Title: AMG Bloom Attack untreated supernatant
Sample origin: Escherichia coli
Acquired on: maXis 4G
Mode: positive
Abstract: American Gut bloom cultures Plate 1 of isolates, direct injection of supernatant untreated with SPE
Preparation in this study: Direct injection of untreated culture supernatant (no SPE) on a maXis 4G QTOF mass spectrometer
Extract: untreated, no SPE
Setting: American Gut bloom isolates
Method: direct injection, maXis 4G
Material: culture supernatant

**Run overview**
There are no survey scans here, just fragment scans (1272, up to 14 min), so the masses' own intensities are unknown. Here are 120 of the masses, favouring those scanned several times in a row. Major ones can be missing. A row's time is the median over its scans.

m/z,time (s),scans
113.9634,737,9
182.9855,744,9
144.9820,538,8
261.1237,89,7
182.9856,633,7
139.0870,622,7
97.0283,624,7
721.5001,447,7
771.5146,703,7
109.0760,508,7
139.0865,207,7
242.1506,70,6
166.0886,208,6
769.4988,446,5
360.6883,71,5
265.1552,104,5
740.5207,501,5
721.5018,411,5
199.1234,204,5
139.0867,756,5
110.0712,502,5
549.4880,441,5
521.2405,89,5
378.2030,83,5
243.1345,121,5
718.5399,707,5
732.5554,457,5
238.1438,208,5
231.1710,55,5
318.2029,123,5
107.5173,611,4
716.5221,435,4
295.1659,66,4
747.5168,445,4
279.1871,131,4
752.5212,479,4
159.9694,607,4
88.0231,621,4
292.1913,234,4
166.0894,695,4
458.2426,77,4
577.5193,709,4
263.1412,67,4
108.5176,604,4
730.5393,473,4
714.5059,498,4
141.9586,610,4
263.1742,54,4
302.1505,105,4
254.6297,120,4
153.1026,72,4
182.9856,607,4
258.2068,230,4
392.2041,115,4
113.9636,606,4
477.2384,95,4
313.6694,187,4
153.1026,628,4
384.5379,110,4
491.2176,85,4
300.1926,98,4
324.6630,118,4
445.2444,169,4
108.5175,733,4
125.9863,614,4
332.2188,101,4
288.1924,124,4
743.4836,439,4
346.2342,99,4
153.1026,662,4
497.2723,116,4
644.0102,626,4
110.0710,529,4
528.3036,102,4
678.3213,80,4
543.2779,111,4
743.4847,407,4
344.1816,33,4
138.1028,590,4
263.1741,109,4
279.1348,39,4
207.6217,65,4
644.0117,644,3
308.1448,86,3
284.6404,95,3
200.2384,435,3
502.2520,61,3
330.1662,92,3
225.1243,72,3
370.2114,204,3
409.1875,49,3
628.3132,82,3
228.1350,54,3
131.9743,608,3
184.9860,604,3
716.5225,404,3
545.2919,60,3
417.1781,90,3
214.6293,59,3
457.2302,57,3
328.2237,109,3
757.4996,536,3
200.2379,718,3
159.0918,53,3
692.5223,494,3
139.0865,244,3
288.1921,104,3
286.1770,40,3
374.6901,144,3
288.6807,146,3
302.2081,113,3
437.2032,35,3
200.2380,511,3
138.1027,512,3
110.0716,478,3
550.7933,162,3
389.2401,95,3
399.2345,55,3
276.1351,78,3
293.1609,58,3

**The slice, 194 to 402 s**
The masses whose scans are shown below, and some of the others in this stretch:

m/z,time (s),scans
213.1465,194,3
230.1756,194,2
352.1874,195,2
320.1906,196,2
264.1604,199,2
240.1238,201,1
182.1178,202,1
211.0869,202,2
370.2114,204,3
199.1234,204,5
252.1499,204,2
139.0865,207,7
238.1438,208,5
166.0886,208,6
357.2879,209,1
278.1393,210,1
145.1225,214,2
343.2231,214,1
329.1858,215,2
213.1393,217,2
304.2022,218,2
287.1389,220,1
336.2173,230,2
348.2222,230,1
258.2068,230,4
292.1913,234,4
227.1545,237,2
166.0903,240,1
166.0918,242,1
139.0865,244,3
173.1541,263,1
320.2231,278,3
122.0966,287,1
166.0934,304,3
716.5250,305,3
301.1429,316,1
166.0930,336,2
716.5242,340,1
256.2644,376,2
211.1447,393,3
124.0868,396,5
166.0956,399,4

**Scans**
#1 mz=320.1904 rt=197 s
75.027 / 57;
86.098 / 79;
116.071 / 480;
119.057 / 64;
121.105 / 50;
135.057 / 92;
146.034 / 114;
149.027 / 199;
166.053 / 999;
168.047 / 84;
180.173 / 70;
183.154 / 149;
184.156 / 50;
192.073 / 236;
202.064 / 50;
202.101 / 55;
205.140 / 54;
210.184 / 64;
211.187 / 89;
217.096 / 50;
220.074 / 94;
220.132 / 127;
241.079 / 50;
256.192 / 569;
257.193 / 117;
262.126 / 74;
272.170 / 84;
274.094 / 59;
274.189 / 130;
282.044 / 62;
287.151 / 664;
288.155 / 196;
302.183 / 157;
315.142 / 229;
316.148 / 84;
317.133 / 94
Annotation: Ion C15H30NO4S+, likely [M+H]+ of C15H29NO4S; structure open.

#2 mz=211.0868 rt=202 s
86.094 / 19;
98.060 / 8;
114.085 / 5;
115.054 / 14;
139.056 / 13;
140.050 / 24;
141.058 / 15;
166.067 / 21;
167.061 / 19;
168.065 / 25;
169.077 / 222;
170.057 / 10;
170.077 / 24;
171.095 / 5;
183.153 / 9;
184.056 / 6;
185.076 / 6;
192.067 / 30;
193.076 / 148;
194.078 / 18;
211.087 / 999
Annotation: Ion C13H11N2O+, likely [M+H]+ of C13H10N2O; structure open. This scan alone may not settle the call.
Possible structures for C13H10N2O [M+H]+ (probability): 1-acetyl beta carboline, CC(=O)c1nccc2c1[nH]c1ccccc12 0.38; something else 0.62

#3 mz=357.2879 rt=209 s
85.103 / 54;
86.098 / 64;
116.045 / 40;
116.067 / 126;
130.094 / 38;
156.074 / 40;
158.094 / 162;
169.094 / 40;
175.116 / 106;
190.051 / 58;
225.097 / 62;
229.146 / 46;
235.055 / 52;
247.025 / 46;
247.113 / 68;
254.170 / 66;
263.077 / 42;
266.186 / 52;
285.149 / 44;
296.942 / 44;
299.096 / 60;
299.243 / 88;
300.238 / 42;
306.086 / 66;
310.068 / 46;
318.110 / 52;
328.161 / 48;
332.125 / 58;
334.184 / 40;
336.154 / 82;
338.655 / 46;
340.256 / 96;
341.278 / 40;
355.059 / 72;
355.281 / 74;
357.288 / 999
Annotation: Best ion formula, uncertain: C18H37N4O3+. This scan alone may not settle the call.

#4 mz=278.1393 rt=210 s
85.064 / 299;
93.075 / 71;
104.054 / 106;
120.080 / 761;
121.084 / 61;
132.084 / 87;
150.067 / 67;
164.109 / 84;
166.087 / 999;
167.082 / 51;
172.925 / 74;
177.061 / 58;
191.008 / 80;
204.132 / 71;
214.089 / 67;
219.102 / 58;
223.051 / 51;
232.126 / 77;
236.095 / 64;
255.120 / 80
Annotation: Ion C15H20NO4+, likely [M+H]+ of C15H19NO4; structure open. Class: Carboxylic acids and derivatives. This scan alone may not settle the call.

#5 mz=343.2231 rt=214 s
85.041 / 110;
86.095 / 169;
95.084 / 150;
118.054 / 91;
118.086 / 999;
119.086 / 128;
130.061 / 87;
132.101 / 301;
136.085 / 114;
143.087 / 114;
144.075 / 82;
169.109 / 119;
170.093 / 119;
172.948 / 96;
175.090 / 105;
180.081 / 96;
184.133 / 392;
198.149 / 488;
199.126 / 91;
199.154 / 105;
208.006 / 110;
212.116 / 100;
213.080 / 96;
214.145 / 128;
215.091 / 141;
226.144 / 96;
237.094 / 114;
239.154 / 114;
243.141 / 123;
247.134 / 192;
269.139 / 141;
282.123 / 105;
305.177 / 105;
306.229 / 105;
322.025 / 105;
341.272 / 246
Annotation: Fragments: 198.149 C11H20NO2+, 184.133 C10H18NO2+, 118.086 C5H12NO2+. Best ion formula, uncertain: C17H31N2O5+. Class: Carboxylic acids and derivatives.

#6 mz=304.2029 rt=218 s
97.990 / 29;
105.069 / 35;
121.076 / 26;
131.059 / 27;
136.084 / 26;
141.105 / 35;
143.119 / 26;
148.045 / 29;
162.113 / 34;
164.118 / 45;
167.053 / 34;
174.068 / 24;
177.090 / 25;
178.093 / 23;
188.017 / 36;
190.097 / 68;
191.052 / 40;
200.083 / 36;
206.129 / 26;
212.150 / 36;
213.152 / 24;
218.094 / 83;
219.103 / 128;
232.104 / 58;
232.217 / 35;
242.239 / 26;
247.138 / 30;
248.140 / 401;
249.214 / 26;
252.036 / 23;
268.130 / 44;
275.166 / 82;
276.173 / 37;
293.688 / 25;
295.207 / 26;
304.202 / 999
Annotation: Fragments: 248.140 C13H18N3O2+, 190.097 C10H12N3O+. Best ion formula, uncertain: C17H26N3O2+.

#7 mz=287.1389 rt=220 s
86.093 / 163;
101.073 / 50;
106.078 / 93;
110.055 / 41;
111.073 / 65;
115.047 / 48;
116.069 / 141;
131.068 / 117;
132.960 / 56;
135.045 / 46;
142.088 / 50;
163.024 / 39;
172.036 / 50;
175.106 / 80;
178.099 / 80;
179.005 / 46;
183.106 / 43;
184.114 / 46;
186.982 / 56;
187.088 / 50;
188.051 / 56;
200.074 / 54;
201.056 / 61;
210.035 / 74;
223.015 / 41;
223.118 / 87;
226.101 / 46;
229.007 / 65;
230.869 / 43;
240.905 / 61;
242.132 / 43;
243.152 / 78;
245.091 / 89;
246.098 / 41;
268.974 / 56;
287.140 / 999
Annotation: Best ion formula, uncertain: C16H19N2O3+. This scan alone may not settle the call.

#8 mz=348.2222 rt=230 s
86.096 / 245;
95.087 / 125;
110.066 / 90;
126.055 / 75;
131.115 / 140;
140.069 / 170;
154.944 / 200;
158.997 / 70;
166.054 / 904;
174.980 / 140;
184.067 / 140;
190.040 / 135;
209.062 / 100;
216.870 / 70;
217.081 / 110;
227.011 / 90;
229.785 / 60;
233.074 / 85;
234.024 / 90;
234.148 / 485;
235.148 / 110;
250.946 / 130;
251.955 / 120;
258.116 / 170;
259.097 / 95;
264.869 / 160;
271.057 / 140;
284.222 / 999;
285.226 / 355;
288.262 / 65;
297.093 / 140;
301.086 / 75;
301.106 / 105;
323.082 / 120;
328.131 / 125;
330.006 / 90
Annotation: Small ions: 126.055 C6H8NO2+, 86.096 C5H12N+. Often a marker: 86.096 (leucine or isoleucine immonium); isomers are possible.

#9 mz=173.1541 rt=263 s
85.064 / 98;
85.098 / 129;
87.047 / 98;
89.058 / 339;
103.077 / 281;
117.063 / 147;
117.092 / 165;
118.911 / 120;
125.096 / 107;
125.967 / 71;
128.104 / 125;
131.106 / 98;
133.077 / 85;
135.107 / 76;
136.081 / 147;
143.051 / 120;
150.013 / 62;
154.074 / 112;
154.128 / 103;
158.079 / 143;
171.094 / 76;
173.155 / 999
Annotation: Fragments: 131.106 C7H15O2+, 125.096 C8H13O+, 85.064 C5H9O+. Ion C10H21O2+, likely [M+H]+ of C10H20O2; structure open. Some main peaks are unassigned, so the spectrum may be mixed.

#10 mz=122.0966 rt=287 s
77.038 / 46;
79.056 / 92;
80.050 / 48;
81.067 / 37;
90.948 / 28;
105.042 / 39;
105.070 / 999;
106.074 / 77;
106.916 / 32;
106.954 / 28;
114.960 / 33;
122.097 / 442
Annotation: Composition C8H12N+; not identified further. This scan alone may not settle the call.

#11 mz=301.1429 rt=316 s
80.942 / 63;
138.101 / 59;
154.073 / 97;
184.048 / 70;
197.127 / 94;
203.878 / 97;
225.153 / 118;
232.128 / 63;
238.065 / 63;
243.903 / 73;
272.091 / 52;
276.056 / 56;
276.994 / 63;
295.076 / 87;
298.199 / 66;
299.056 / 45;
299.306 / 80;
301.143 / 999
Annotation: Best ion formula, uncertain: C16H22NaO4+. This scan alone may not settle the call.

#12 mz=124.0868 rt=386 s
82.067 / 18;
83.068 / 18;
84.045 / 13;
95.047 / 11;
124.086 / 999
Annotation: Composition C6H10N3+; not identified further. This scan alone may not settle the call.

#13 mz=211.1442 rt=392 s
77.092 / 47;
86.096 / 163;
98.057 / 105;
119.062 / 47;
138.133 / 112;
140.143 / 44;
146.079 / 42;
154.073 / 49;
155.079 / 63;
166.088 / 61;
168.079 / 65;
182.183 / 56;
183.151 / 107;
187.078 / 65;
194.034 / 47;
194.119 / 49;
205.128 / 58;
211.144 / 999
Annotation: Composition C11H19N2O2+; not identified further.

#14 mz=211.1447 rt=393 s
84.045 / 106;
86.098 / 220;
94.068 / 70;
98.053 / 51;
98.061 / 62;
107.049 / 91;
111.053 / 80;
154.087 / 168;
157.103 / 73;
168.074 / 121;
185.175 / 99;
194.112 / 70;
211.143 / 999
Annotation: Assigned ions: 154.087 C8H12NO2+, 107.049 C7H7O+, 84.045 C4H6NO+. Best ion formula, uncertain: C11H19N2O2+.

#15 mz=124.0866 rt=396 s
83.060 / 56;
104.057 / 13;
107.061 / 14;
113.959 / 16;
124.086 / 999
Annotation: Composition C6H10N3+; not identified further. This scan alone may not settle the call.

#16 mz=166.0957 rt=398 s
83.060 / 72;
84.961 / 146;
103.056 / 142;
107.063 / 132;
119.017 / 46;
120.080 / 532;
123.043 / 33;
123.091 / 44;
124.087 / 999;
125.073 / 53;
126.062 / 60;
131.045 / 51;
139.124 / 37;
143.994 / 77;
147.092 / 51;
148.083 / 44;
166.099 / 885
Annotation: Small ions: 124.087 C6H10N3+, 120.080 C8H10N+, 83.060 C4H7N2+. Often a marker: 120.080 (phenylalanine immonium); isomers are possible.

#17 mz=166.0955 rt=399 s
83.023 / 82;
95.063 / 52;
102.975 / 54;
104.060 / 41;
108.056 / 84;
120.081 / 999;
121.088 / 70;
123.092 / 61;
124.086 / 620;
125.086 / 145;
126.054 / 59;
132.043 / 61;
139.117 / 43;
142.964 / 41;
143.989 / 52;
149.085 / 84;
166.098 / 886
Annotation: Small ions: 124.086 C6H10N3+, 120.081 C8H10N+, 83.023 C3H3N2O+. Often a marker: 120.081 (phenylalanine immonium); isomers are possible.

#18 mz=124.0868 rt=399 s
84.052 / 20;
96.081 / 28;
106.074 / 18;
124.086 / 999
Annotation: Best ion formula, uncertain: C6H10N3+.

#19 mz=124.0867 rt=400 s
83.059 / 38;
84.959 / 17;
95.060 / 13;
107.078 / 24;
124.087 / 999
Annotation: Composition C6H10N3+; not identified further. This scan alone may not settle the call.

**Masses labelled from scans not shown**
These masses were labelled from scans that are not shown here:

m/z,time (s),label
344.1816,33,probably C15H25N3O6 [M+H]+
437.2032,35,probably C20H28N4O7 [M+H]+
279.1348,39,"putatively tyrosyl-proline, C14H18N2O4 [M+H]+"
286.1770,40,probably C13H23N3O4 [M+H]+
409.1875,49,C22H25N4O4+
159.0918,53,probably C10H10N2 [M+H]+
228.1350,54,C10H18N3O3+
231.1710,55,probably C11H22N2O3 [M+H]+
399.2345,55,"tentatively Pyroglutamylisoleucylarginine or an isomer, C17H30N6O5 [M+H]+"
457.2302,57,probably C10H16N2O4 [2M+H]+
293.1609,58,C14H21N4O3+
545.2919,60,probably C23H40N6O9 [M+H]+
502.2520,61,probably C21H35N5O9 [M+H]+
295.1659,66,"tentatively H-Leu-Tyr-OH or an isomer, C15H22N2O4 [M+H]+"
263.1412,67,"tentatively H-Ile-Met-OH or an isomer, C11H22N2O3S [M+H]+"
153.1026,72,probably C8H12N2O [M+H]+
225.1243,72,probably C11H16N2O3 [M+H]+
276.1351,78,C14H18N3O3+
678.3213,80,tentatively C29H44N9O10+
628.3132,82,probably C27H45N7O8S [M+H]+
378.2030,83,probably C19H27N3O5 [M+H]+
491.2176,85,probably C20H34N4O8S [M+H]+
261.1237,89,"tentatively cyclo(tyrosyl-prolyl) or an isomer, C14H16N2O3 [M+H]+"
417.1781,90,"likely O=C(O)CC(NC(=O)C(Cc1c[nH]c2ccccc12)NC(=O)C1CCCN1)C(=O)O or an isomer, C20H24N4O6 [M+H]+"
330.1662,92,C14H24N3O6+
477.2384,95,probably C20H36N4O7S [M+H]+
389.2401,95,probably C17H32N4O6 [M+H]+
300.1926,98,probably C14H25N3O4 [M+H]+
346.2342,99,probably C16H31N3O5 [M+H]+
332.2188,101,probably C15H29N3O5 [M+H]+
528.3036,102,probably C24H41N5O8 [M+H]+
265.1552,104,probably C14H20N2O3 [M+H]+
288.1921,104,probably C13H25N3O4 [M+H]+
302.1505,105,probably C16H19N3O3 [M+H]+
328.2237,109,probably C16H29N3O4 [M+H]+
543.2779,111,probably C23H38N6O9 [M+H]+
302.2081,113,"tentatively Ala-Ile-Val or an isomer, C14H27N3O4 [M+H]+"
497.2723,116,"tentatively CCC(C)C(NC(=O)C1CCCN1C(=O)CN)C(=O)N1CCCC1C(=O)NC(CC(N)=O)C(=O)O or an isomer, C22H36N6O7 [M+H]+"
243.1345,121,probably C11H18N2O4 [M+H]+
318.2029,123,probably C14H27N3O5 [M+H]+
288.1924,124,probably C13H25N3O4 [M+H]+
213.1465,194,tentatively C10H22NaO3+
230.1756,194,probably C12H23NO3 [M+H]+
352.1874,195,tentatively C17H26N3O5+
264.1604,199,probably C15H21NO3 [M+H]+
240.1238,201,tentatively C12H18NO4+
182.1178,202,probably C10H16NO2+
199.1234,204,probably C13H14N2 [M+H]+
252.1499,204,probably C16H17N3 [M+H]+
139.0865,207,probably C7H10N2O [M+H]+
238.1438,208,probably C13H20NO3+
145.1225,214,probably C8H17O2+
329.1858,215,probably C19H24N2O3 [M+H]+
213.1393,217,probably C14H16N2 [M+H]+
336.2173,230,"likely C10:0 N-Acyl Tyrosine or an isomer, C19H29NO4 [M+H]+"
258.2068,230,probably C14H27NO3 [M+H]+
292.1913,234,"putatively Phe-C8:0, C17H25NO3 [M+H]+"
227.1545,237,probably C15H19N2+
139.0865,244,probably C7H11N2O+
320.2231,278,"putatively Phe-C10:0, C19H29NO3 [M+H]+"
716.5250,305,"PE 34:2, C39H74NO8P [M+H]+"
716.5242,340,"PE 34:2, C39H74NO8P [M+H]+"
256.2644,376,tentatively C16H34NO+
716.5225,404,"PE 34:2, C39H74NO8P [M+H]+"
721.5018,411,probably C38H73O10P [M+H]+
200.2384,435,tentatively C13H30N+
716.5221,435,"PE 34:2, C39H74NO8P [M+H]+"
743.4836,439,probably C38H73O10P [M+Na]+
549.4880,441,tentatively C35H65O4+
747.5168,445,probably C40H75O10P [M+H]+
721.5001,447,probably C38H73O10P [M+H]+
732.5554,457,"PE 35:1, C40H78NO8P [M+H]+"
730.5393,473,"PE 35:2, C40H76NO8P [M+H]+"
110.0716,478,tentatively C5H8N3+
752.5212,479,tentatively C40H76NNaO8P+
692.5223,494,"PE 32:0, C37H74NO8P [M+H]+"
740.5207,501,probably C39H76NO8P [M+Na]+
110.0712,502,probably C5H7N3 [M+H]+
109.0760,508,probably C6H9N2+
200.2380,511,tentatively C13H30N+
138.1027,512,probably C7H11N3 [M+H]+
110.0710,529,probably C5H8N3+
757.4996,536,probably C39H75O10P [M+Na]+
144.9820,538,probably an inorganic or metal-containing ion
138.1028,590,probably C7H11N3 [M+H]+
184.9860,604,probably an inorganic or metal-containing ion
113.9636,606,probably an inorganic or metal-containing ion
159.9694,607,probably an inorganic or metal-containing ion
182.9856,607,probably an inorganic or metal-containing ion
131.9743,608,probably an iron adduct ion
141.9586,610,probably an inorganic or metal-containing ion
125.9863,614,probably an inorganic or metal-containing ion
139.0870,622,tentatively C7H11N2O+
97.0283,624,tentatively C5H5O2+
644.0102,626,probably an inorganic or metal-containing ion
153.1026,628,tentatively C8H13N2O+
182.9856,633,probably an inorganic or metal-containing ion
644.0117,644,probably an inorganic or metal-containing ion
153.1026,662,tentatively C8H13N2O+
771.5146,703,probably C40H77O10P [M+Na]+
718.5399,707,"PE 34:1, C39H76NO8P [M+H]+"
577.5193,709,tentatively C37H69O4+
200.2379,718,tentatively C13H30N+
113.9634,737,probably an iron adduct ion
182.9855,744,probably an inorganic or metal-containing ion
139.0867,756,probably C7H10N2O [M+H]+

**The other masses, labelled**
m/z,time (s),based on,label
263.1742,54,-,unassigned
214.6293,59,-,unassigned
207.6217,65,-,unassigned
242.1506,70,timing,probably [M+NH4]+ of the molecule that gives 225.1243 (C11H16N2O3)
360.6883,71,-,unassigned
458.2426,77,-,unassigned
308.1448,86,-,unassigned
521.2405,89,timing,probably [2M+H]+ of the molecule that gives 261.1237 (tentatively cyclo(tyrosyl-prolyl) or an isomer)
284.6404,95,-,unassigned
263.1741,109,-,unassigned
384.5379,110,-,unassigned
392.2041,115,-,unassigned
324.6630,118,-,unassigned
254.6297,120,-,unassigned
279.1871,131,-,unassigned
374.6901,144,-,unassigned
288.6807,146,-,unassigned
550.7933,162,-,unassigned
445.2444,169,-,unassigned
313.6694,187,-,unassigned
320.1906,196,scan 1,probably C15H29NO4S [M+H]+
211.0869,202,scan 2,probably C13H10N2O [M+H]+
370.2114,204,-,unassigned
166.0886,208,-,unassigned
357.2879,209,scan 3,tentatively C18H37N4O3+
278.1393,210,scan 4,probably C15H19NO4 [M+H]+
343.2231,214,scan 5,tentatively C17H31N2O5+
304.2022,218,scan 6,tentatively C17H26N3O2+
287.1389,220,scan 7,tentatively C16H19N2O3+
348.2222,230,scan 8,unassigned
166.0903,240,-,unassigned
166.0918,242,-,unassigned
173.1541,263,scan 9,probably C10H20O2 [M+H]+ (the spectrum may be mixed)
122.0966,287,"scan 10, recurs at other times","probably C8H12N+ (perhaps background, or a peak's tail)"
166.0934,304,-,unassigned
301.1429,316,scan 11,tentatively C16H22NaO4+
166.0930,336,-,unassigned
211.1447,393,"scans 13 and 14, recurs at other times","probably C11H19N2O2+ (perhaps background, or a peak's tail)"
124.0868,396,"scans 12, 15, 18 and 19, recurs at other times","probably C6H10N3+ (perhaps background, or a peak's tail)"
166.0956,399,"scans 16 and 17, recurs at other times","unassigned (perhaps background, or a peak's tail)"
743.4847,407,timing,probably [M+Na]+ of the molecule that gives 721.5018 (C38H73O10P)
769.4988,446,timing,probably [M+Na]+ of the molecule that gives 747.5168 (C40H75O10P)
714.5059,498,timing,probably [M+Na]+ of the molecule that gives 692.5223 (PE 32:0)
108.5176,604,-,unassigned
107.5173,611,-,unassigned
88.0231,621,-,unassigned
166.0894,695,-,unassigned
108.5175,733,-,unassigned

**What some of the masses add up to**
- At 72 s, 2 masses probably come from one molecule, C11H16N2O3: 225.1243 [M+H]+ and 242.1506 [M+NH4]+.
- At 89 s, 2 masses probably come from one molecule, tentatively cyclo(tyrosyl-prolyl) or an isomer (C14H16N2O3): 261.1237 [M+H]+ and 521.2405 [2M+H]+.
- At 411 s, 2 masses probably come from one molecule, C38H73O10P: 721.5018 [M+H]+ and 743.4847 [M+Na]+.
- At 445 s, 2 masses probably come from one molecule, C40H75O10P: 747.5168 [M+H]+ and 769.4988 [M+Na]+.
- At 494 s, 2 masses probably come from one molecule, PE 32:0 (C37H74NO8P): 692.5223 [M+H]+ and 714.5059 [M+Na]+.